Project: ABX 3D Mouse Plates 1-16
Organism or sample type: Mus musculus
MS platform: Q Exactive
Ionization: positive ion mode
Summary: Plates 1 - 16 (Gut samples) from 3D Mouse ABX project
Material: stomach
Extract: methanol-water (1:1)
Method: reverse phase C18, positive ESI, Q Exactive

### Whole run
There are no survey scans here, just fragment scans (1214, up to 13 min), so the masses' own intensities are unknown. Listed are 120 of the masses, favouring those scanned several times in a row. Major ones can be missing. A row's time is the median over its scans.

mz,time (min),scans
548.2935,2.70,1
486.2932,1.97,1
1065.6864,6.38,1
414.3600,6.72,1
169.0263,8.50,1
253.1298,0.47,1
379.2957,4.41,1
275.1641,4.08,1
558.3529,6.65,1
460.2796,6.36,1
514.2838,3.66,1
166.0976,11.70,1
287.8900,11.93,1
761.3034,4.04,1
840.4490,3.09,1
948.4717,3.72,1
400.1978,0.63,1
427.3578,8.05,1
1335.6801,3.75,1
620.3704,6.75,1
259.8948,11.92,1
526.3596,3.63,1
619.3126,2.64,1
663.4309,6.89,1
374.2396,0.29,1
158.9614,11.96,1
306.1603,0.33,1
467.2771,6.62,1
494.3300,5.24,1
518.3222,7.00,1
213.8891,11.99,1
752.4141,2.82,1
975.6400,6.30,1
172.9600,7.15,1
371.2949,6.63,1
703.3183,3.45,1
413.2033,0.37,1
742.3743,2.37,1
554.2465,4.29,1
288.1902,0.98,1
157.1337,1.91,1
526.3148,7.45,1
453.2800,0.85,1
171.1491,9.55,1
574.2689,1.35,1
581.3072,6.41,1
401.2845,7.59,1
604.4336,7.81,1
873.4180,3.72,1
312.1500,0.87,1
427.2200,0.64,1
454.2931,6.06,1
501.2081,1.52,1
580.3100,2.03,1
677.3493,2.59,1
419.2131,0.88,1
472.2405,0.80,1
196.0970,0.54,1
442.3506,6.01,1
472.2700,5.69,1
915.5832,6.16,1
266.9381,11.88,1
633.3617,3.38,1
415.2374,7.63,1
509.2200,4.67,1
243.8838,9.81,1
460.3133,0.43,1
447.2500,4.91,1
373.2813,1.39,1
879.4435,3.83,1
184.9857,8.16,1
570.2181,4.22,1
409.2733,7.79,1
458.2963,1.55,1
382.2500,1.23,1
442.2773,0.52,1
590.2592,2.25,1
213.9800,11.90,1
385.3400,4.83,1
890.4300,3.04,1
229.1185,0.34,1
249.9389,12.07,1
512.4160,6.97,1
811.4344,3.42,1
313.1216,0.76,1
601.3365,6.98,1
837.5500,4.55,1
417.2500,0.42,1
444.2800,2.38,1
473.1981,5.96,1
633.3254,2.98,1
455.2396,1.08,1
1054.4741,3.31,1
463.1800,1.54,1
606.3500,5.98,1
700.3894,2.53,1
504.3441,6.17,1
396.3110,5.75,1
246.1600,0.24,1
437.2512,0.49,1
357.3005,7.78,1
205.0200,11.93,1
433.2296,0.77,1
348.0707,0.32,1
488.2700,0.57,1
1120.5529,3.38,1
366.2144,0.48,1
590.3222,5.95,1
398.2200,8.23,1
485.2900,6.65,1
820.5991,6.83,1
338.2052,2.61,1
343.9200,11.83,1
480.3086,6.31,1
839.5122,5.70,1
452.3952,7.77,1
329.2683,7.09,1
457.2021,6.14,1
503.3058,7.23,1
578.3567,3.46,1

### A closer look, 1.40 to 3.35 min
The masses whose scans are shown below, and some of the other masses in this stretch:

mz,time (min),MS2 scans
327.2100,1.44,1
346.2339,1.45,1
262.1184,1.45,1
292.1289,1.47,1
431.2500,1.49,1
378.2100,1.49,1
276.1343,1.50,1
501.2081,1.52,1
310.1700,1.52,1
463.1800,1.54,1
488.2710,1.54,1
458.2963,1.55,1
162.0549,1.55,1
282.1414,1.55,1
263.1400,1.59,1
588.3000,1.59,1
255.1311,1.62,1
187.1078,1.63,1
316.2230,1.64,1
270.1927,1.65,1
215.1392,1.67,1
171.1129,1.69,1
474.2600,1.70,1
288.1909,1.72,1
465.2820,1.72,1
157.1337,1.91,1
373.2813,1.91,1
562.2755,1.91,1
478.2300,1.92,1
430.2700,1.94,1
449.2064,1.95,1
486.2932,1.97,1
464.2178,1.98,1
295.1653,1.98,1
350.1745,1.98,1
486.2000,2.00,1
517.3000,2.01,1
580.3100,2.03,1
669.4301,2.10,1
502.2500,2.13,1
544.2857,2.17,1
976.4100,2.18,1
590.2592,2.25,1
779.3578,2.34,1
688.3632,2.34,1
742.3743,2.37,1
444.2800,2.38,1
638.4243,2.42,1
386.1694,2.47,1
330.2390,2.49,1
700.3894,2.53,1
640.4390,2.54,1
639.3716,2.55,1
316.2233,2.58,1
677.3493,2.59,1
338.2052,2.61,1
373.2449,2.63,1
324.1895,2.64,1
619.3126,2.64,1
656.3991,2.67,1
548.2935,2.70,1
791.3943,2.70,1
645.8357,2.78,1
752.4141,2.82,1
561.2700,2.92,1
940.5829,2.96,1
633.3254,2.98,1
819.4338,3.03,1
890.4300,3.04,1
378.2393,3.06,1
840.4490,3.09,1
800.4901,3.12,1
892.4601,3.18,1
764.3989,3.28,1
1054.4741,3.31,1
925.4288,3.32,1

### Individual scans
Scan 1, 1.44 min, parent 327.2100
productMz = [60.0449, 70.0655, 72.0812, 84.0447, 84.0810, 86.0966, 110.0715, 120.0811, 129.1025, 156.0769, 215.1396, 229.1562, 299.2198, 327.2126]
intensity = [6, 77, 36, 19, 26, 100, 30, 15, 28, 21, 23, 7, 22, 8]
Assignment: Small ions: 120.0811 C8H10N+, 110.0715 C5H8N3+, 86.0966 C5H12N+, 84.0810 C5H10N+, 84.0447 C4H6NO+, 72.0812 C4H10N+, 70.0655 C4H8N+, 60.0449 C2H6NO+. Formula candidates: C17H31N2O2S+, score 0.31.

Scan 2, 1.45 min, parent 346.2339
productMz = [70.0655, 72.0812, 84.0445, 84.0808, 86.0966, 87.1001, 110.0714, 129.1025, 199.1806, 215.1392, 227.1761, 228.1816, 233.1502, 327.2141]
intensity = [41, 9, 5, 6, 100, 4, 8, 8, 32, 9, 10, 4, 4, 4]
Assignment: Tentatively Leu-Leu-Thr, CC(C)CC(N)C(=O)NC(CC(C)C)C(=O)NC(C(=O)O)C(C)O or a related isomer (C16H31N3O5, [M+H]+). (p = 0.50). Class: Polypeptides.
Peak assignments:
- 70.0655 = C4H8N+
- 72.0812 = C4H10N+
- 84.0445 = C4H6NO+
- 84.0808 = C5H10N+
- 86.0966 = C5H12N+
- 110.0714 = C5H8N3+
- 199.1806 = C11H23N2O+
- 215.1392 = C10H19N2O3+
- 227.1761 = C12H23N2O2+

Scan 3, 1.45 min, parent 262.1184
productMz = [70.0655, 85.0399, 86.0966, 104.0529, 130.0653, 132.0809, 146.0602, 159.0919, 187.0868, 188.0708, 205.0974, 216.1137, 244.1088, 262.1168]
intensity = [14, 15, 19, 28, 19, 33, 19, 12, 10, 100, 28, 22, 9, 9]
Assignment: Tentatively Glycyl-tryptophan, NCC(=O)NC(Cc1c[nH]c2ccccc12)C(=O)O or a related isomer (C13H15N3O3, [M+H]+). (p = 0.66). Class: Carboxylic acids and derivatives.
Peak assignments:
- 70.0655 = C4H8N+
- 85.0399 = C3H5N2O+
- 86.0966 = C5H12N+
- 130.0653 = C9H8N+
- 132.0809 = C9H10N+
- 146.0602 = C9H8NO+
- 159.0919 = C10H11N2+
- 187.0868 = C11H11N2O+
- 188.0708 = C11H10NO2+
- 205.0974 = C11H13N2O2+
- 216.1137 = C12H14N3O+
- 244.1088 = C13H14N3O2+
- 262.1168 = C13H16N3O3+ (precursor)

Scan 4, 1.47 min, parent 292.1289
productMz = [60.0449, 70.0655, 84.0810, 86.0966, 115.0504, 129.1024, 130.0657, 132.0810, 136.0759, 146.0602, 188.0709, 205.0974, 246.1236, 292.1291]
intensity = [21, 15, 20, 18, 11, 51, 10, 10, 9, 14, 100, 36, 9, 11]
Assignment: Likely NC(CO)C(=O)NC(Cc1c[nH]c2ccccc12)C(=O)O or a close isomer (C14H17N3O4, [M+H]+). (p = 0.73).
Peak assignments:
- 60.0449 = C2H6NO+
- 70.0655 = C4H8N+
- 84.0810 = C5H10N+
- 86.0966 = C5H12N+
- 115.0504 = C4H7N2O2+
- 130.0657 = C9H8N+
- 132.0810 = C9H10N+
- 136.0759 = C8H10NO+
- 146.0602 = C9H8NO+
- 188.0709 = C11H10NO2+
- 205.0974 = C11H13N2O2+
- 246.1236 = C13H16N3O2+
- 292.1291 = C14H18N3O4+ (precursor)

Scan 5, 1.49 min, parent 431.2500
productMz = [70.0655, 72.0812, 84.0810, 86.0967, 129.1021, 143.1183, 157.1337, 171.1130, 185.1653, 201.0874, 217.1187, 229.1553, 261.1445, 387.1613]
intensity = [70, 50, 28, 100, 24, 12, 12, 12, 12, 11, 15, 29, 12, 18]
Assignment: Ion C19H35N4O7+, likely [M+H]+ of C19H34N4O7; structure open. (p = 0.86).
Peak assignments:
- 70.0655 = C4H8N+
- 72.0812 = C4H10N+
- 84.0810 = C5H10N+
- 86.0967 = C5H12N+
- 143.1183 = C7H15N2O+
- 157.1337 = C8H17N2O+
- 171.1130 = C8H15N2O2+
- 185.1653 = C10H21N2O+
- 201.0874 = C8H13N2O4+
- 217.1187 = C9H17N2O4+
- 229.1553 = C11H21N2O3+
- 261.1445 = C11H21N2O5+

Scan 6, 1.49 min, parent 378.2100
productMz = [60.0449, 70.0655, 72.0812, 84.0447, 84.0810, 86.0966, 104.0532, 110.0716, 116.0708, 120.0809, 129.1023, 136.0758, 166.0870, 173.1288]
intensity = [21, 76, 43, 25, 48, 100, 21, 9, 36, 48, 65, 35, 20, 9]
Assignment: Small ions: 173.1288 C8H17N2O2+, 166.0870 C9H12NO2+, 136.0758 C8H10NO+, 120.0809 C8H10N+, 116.0708 C5H10NO2+, 110.0716 C5H8N3+, 86.0966 C5H12N+, 84.0810 C5H10N+, 84.0447 C4H6NO+, 72.0812 C4H10N+, 70.0655 C4H8N+, 60.0449 C2H6NO+.

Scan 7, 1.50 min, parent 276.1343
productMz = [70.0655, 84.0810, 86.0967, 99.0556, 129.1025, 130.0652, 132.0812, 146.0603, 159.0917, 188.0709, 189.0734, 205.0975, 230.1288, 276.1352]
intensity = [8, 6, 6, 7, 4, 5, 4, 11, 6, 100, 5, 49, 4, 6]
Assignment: Likely Alanyl-tryptophan, CC(N)C(=O)NC(Cc1c[nH]c2ccccc12)C(=O)O or a close isomer (C14H17N3O3, [M+H]+). (p = 0.73).
Peak assignments:
- 70.0655 = C4H8N+
- 84.0810 = C5H10N+
- 86.0967 = C5H12N+
- 99.0556 = C4H7N2O+
- 130.0652 = C9H8N+
- 132.0812 = C9H10N+
- 146.0603 = C9H8NO+
- 159.0917 = C10H11N2+
- 188.0709 = C11H10NO2+
- 205.0975 = C11H13N2O2+
- 230.1288 = C13H16N3O+
- 276.1352 = C14H18N3O3+ (precursor)

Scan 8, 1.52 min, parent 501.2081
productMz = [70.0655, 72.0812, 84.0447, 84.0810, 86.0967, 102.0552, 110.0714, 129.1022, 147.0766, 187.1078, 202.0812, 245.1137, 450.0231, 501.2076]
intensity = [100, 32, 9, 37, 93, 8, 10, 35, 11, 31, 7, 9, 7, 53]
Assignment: Tentative composition C21H35KN4NaO6+. This ion alone may not settle the call. (p = 0.55).
Peak assignments:
- 70.0655 = C4H8N+
- 72.0812 = C4H10N+
- 84.0447 = C4H6NO+
- 84.0810 = C5H10N+
- 86.0967 = C5H12N+
- 102.0552 = C4H8NO2+
- 110.0714 = C5H8N3+
- 147.0766 = C5H11N2O3+
- 187.1078 = C8H15N2O3+
- 245.1137 = C10H17N2O5+
- 501.2076 = C21H35KN4NaO6+ (precursor)

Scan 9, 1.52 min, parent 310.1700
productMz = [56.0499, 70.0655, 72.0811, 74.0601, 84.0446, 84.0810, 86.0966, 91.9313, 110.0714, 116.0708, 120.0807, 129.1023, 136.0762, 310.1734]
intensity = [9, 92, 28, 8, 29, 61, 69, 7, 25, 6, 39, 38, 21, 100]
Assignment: Small ions: 136.0762 C8H10NO+, 120.0807 C8H10N+, 116.0708 C5H10NO2+, 110.0714 C5H8N3+, 86.0966 C5H12N+, 84.0810 C5H10N+, 84.0446 C4H6NO+, 74.0601 C3H8NO+, 72.0811 C4H10N+, 70.0655 C4H8N+, 56.0499 C3H6N+.

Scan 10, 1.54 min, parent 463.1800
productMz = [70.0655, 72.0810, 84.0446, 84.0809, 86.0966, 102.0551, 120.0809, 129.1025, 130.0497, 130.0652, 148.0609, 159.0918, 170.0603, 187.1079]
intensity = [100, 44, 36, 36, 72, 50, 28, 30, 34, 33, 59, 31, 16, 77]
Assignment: Small ions: 159.0918 C10H11N2+, 148.0609 C5H10NO4+, 130.0652 C9H8N+, 130.0497 C5H8NO3+, 120.0809 C8H10N+, 102.0551 C4H8NO2+, 86.0966 C5H12N+, 84.0809 C5H10N+, 84.0446 C4H6NO+, 72.0810 C4H10N+, 70.0655 C4H8N+.

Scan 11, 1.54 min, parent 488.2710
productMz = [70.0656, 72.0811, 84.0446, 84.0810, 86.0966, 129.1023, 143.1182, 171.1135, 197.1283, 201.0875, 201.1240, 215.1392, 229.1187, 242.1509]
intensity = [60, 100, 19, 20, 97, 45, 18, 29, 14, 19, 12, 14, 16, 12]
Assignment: Tentative composition C21H38N5O8+. (p = 0.68).
Peak assignments:
- 70.0656 = C4H8N+
- 72.0811 = C4H10N+
- 84.0446 = C4H6NO+
- 84.0810 = C5H10N+
- 86.0966 = C5H12N+
- 143.1182 = C7H15N2O+
- 171.1135 = C8H15N2O2+
- 197.1283 = C10H17N2O2+
- 201.0875 = C8H13N2O4+
- 201.1240 = C9H17N2O3+
- 215.1392 = C10H19N2O3+
- 229.1187 = C10H17N2O4+
- 242.1509 = C11H20N3O3+

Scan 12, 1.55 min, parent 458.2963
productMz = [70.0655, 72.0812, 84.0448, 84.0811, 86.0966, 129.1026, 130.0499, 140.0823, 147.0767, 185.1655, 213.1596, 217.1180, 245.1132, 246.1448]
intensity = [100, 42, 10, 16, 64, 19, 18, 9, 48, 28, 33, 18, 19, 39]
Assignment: Tentative composition C21H40N5O6+. This ion alone may not settle the call. (p = 0.65).
Peak assignments:
- 70.0655 = C4H8N+
- 72.0812 = C4H10N+
- 84.0448 = C4H6NO+
- 84.0811 = C5H10N+
- 86.0966 = C5H12N+
- 130.0499 = C5H8NO3+
- 140.0823 = C6H10N3O+
- 147.0767 = C5H11N2O3+
- 185.1655 = C10H21N2O+
- 213.1596 = C11H21N2O2+
- 217.1180 = C9H17N2O4+
- 245.1132 = C10H17N2O5+
- 246.1448 = C10H20N3O4+

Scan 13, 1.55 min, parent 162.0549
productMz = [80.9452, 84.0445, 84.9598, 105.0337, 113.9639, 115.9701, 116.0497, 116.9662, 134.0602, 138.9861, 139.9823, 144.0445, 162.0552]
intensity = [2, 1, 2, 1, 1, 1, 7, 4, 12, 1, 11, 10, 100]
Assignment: Ion C9H8NO2+, likely [M+H]+ of C9H7NO2; structure open. (p = 0.82).
Peak assignments:
- 105.0337 = C7H5O+
- 116.0497 = C8H6N+
- 134.0602 = C8H8NO+
- 144.0445 = C9H6NO+
- 162.0552 = C9H8NO2+ (precursor)
Chance of each structure for C9H7NO2 [M+H]+:
- 2,4-Quinolinediol, Oc1cc(O)c2ccccc2n1 (13%)
- 2,3-dihydroisoquinoline-1,4-dione, O=C1CNC(=O)c2ccccc21 (4%)
- quinoline-2,6-diol, Oc1ccc2nc(O)ccc2c1 (3%)
- 1,2-dihydroisoquinoline-3,4-dione, O=C1NCc2ccccc2C1=O (3%)
- none of these (77%)

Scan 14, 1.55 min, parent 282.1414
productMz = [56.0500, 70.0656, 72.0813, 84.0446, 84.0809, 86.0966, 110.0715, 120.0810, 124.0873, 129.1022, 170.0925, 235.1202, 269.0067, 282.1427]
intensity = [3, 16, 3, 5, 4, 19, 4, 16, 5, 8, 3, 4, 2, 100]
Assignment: Small ions: 170.0925 C7H12N3O2+, 124.0873 C6H10N3+, 110.0715 C5H8N3+, 86.0966 C5H12N+, 84.0809 C5H10N+, 84.0446 C4H6NO+, 72.0813 C4H10N+, 70.0656 C4H8N+, 56.0500 C3H6N+.

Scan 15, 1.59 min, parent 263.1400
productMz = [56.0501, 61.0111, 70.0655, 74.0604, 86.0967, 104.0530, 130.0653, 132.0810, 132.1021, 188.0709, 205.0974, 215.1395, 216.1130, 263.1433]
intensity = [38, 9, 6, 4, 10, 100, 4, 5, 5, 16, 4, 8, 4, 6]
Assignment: Tentative composition C14H19N2O3+. This scan alone may not settle the call. Some main peaks are unassigned, so the spectrum may be mixed.

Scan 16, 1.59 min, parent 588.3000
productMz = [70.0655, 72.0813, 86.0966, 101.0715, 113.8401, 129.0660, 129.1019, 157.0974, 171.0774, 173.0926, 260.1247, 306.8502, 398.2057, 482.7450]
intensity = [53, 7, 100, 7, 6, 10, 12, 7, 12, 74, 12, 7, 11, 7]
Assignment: Small ions: 173.0926 C7H13N2O3+, 157.0974 C7H13N2O2+, 129.0660 C5H9N2O2+, 101.0715 C4H9N2O+, 86.0966 C5H12N+, 72.0813 C4H10N+, 70.0655 C4H8N+.

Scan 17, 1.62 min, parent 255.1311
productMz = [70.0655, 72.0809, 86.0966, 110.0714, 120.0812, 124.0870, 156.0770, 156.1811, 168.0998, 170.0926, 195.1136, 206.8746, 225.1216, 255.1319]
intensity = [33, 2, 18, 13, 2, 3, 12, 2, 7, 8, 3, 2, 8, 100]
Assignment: Ion C10H20N2NaO4+, likely [M+Na]+ of C10H20N2O4; structure open. This ion alone may not settle the call. (p = 0.86).
Peak assignments:
- 70.0655 = C4H8N+
- 72.0809 = C4H10N+
- 86.0966 = C5H12N+
- 120.0812 = C8H10N+
- 168.0998 = C7H15NNaO2+
- 195.1136 = C10H15N2O2+
- 225.1216 = C9H18N2NaO3+
- 255.1319 = C10H20N2NaO4+ (precursor)

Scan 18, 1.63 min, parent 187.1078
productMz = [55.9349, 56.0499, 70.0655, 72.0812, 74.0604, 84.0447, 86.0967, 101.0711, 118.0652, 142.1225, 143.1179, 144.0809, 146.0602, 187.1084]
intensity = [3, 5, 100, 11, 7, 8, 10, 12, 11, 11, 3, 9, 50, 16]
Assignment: Tentatively H-pro-ala-oh, CC(NC(=O)C1CCCN1)C(=O)O or a related isomer (C8H14N2O3, [M+H]+). (p = 0.61).
Peak assignments:
- 56.0499 = C3H6N+
- 70.0655 = C4H8N+
- 72.0812 = C4H10N+
- 74.0604 = C3H8NO+
- 84.0447 = C4H6NO+
- 86.0967 = C5H12N+
- 101.0711 = C4H9N2O+
- 187.1084 = C8H15N2O3+ (precursor)

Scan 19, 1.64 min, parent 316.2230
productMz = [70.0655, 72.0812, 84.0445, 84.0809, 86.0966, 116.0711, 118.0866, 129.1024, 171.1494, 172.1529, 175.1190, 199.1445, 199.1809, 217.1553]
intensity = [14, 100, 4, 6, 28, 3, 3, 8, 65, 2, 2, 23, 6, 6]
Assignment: Likely CC(C)C(N)C(=O)NC(C(=O)NC(C(=O)O)C(C)C)C(C)C or a close isomer (C15H29N3O4, [M+H]+). (p = 0.71).
Peak assignments:
- 70.0655 = C4H8N+
- 72.0812 = C4H10N+
- 84.0809 = C5H10N+
- 86.0966 = C5H12N+
- 171.1494 = C9H19N2O+
- 199.1445 = C10H19N2O2+
- 199.1809 = C11H23N2O+
- 217.1553 = C10H21N2O3+

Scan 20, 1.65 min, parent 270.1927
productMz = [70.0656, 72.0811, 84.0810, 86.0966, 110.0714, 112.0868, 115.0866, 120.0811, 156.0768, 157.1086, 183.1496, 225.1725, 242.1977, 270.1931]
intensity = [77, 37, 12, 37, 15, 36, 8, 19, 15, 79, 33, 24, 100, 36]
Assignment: Tentatively cyclo(L-Leu-Arg), CC(C)CC1NC(=O)C(CCCNC(=N)N)NC1=O or a related isomer (C12H23N5O2, [M+H]+). (p = 0.53). Class: Carboxylic acids and derivatives.
Peak assignments:
- 70.0656 = C4H8N+
- 72.0811 = C4H10N+
- 84.0810 = C5H10N+
- 86.0966 = C5H12N+
- 110.0714 = C5H8N3+
- 112.0868 = C5H10N3+
- 115.0866 = C5H11N2O+
- 120.0811 = C8H10N+
- 156.0768 = C6H10N3O2+
- 157.1086 = C6H13N4O+
- 183.1496 = C10H19N2O+
- 242.1977 = C11H24N5O+
- 270.1931 = C12H24N5O2+ (precursor)

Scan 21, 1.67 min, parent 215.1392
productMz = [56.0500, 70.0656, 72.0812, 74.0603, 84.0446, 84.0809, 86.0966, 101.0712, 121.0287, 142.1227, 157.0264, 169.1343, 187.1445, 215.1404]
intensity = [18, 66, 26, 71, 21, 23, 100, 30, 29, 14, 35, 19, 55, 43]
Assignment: Ion C10H19N2O3+, likely [M+H]+ of C10H18N2O3; structure open. (p = 0.85).
Peak assignments:
- 56.0500 = C3H6N+
- 70.0656 = C4H8N+
- 72.0812 = C4H10N+
- 74.0603 = C3H8NO+
- 84.0446 = C4H6NO+
- 84.0809 = C5H10N+
- 86.0966 = C5H12N+
- 101.0712 = C4H9N2O+
- 142.1227 = C8H16NO+
- 169.1343 = C9H17N2O+
- 187.1445 = C9H19N2O2+
- 215.1404 = C10H19N2O3+ (precursor)
Chance of each structure for C10H18N2O3 [M+H]+:
- CC(C)CC1NC(=O)C(C(C)O)NC1=O (12%)
- 3-butan-2-yl-6-(1-hydroxyethyl)piperazine-2,5-dione, CCC(C)C1NC(=O)C(C(C)O)NC1=O (in silico) (5%)
- none of these (83%)

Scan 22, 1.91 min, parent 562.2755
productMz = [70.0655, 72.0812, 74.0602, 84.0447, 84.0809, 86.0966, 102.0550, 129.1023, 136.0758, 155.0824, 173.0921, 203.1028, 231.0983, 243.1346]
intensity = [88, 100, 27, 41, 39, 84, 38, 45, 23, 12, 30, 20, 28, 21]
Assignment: Small ions: 173.0921 C7H13N2O3+, 136.0758 C8H10NO+, 102.0550 C4H8NO2+, 86.0966 C5H12N+, 84.0809 C5H10N+, 84.0447 C4H6NO+, 74.0602 C3H8NO+, 72.0812 C4H10N+, 70.0655 C4H8N+. Formula candidates: C28H40N3O9+, score 0.38.

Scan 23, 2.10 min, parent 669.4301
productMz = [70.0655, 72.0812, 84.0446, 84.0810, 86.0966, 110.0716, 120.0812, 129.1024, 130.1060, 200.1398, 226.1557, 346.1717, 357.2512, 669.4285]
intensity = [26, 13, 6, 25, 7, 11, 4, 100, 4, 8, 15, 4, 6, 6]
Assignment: Small ions: 110.0716 C5H8N3+, 86.0966 C5H12N+, 84.0810 C5H10N+, 84.0446 C4H6NO+, 72.0812 C4H10N+, 70.0655 C4H8N+. Formula candidates: C31H57N8O8+, score 0.13.

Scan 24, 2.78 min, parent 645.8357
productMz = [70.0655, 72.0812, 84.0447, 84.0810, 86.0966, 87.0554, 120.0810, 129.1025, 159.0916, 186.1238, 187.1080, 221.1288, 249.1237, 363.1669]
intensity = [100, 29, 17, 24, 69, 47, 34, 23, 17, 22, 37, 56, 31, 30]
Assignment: Small ions: 159.0916 C10H11N2+, 120.0810 C8H10N+, 87.0554 C3H7N2O+, 86.0966 C5H12N+, 84.0810 C5H10N+, 84.0447 C4H6NO+, 72.0812 C4H10N+, 70.0655 C4H8N+.

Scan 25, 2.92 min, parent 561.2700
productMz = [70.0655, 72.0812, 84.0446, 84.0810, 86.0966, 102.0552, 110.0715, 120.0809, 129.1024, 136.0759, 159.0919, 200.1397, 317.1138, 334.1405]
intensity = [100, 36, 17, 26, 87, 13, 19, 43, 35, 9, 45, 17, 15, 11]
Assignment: Tentative composition C23H41N6O8S+. This ion alone may not settle the call. (p = 0.72).
Peak assignments:
- 70.0655 = C4H8N+
- 72.0812 = C4H10N+
- 84.0446 = C4H6NO+
- 84.0810 = C5H10N+
- 86.0966 = C5H12N+
- 102.0552 = C4H8NO2+
- 110.0715 = C5H8N3+
- 120.0809 = C8H10N+
- 136.0759 = C8H10NO+
- 159.0919 = C10H11N2+
- 200.1397 = C9H18N3O2+
- 317.1138 = C8H21N4O7S+

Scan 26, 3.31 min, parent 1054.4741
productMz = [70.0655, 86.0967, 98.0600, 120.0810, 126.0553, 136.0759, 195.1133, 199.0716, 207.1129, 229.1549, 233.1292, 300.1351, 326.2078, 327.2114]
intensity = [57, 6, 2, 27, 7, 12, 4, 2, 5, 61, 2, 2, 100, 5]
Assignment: Small ions: 136.0759 C8H10NO+, 126.0553 C6H8NO2+, 120.0810 C8H10N+, 86.0967 C5H12N+, 70.0655 C4H8N+.

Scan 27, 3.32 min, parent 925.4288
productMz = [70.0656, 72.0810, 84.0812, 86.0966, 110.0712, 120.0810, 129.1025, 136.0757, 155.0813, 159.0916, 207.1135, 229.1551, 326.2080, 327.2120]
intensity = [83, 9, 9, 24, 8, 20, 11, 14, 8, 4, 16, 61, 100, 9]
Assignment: Small ions: 136.0757 C8H10NO+, 120.0810 C8H10N+, 110.0712 C5H8N3+, 86.0966 C5H12N+, 84.0812 C5H10N+, 72.0810 C4H10N+, 70.0656 C4H8N+.

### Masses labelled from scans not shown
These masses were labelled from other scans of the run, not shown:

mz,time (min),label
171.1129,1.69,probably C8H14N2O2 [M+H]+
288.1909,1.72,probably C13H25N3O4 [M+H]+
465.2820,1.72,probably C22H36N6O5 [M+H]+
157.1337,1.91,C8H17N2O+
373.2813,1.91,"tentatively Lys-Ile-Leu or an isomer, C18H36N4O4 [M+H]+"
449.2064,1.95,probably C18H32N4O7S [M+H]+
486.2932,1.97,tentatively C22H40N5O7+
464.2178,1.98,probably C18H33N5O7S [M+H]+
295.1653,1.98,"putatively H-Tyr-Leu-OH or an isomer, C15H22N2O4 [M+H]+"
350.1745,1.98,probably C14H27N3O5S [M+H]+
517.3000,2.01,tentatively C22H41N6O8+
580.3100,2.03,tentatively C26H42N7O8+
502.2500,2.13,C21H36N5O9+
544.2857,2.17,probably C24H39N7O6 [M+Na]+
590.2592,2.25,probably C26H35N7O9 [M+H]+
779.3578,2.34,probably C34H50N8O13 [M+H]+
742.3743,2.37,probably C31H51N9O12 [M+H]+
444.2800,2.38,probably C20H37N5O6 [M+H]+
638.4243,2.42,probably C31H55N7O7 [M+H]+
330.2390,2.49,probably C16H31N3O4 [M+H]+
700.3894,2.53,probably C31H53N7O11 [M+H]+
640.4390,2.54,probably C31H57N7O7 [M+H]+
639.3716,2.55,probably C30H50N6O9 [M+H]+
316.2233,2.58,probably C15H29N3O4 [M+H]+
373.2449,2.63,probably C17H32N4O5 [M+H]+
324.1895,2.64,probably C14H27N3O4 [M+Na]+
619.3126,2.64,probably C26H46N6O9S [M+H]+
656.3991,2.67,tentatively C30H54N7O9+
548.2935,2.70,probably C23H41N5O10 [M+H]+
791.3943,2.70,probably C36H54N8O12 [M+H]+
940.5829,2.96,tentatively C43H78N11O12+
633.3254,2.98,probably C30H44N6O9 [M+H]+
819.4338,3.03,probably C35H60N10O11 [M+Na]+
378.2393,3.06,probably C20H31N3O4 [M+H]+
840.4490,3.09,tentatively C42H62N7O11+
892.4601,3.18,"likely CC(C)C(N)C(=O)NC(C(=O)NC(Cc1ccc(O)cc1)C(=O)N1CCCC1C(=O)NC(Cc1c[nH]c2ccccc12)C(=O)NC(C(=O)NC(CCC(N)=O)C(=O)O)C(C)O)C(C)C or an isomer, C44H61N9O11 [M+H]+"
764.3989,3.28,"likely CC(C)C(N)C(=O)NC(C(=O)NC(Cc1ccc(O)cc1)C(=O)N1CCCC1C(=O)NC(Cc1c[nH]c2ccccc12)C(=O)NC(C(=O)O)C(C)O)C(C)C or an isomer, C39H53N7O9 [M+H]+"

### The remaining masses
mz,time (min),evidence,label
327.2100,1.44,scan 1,not assigned
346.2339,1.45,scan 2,"tentatively Leu-Leu-Thr or an isomer, C16H31N3O5 [M+H]+"
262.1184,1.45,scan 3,"tentatively Glycyl-tryptophan or an isomer, C13H15N3O3 [M+H]+"
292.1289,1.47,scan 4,"likely NC(CO)C(=O)NC(Cc1c[nH]c2ccccc12)C(=O)O or an isomer, C14H17N3O4 [M+H]+"
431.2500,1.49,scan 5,probably C19H34N4O7 [M+H]+
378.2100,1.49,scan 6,not assigned
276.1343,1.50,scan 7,"likely Alanyl-tryptophan or an isomer, C14H17N3O3 [M+H]+"
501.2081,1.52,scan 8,tentatively C21H35KN4NaO6+
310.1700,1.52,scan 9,not assigned
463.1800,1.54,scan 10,not assigned
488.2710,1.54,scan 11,tentatively C21H38N5O8+
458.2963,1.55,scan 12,tentatively C21H40N5O6+
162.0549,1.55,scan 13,probably C9H7NO2 [M+H]+
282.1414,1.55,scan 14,not assigned
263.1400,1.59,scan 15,tentatively C14H19N2O3+ (the spectrum may be mixed)
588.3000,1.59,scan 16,not assigned
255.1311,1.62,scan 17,probably C10H20N2O4 [M+Na]+
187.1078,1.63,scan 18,"tentatively H-pro-ala-oh or an isomer, C8H14N2O3 [M+H]+"
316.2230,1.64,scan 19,"likely CC(C)C(N)C(=O)NC(C(=O)NC(C(=O)O)C(C)C)C(C)C or an isomer, C15H29N3O4 [M+H]+"
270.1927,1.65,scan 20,"tentatively cyclo(L-Leu-Arg) or an isomer, C12H23N5O2 [M+H]+"
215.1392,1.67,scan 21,probably C10H18N2O3 [M+H]+
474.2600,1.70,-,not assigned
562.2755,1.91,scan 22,not assigned
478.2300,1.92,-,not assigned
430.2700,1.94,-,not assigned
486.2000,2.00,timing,probably [M+Na]+ of the molecule that gives 464.2178 (C18H33N5O7S)
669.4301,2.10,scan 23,not assigned
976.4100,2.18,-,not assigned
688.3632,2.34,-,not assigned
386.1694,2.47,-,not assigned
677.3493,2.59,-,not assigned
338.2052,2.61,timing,probably [M+Na]+ of the molecule that gives 316.2233 (C15H29N3O4)
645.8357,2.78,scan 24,not assigned
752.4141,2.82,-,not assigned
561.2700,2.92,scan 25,tentatively C23H41N6O8S+
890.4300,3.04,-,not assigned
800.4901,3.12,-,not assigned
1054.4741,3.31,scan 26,not assigned
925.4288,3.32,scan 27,not assigned

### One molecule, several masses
- At 1.98 min, 2 masses probably come from one molecule, C18H33N5O7S: 464.2178 [M+H]+ and 486.2000 [M+Na]+.
- At 2.58 min, 2 masses probably come from one molecule, C15H29N3O4: 316.2233 [M+H]+ and 338.2052 [M+Na]+.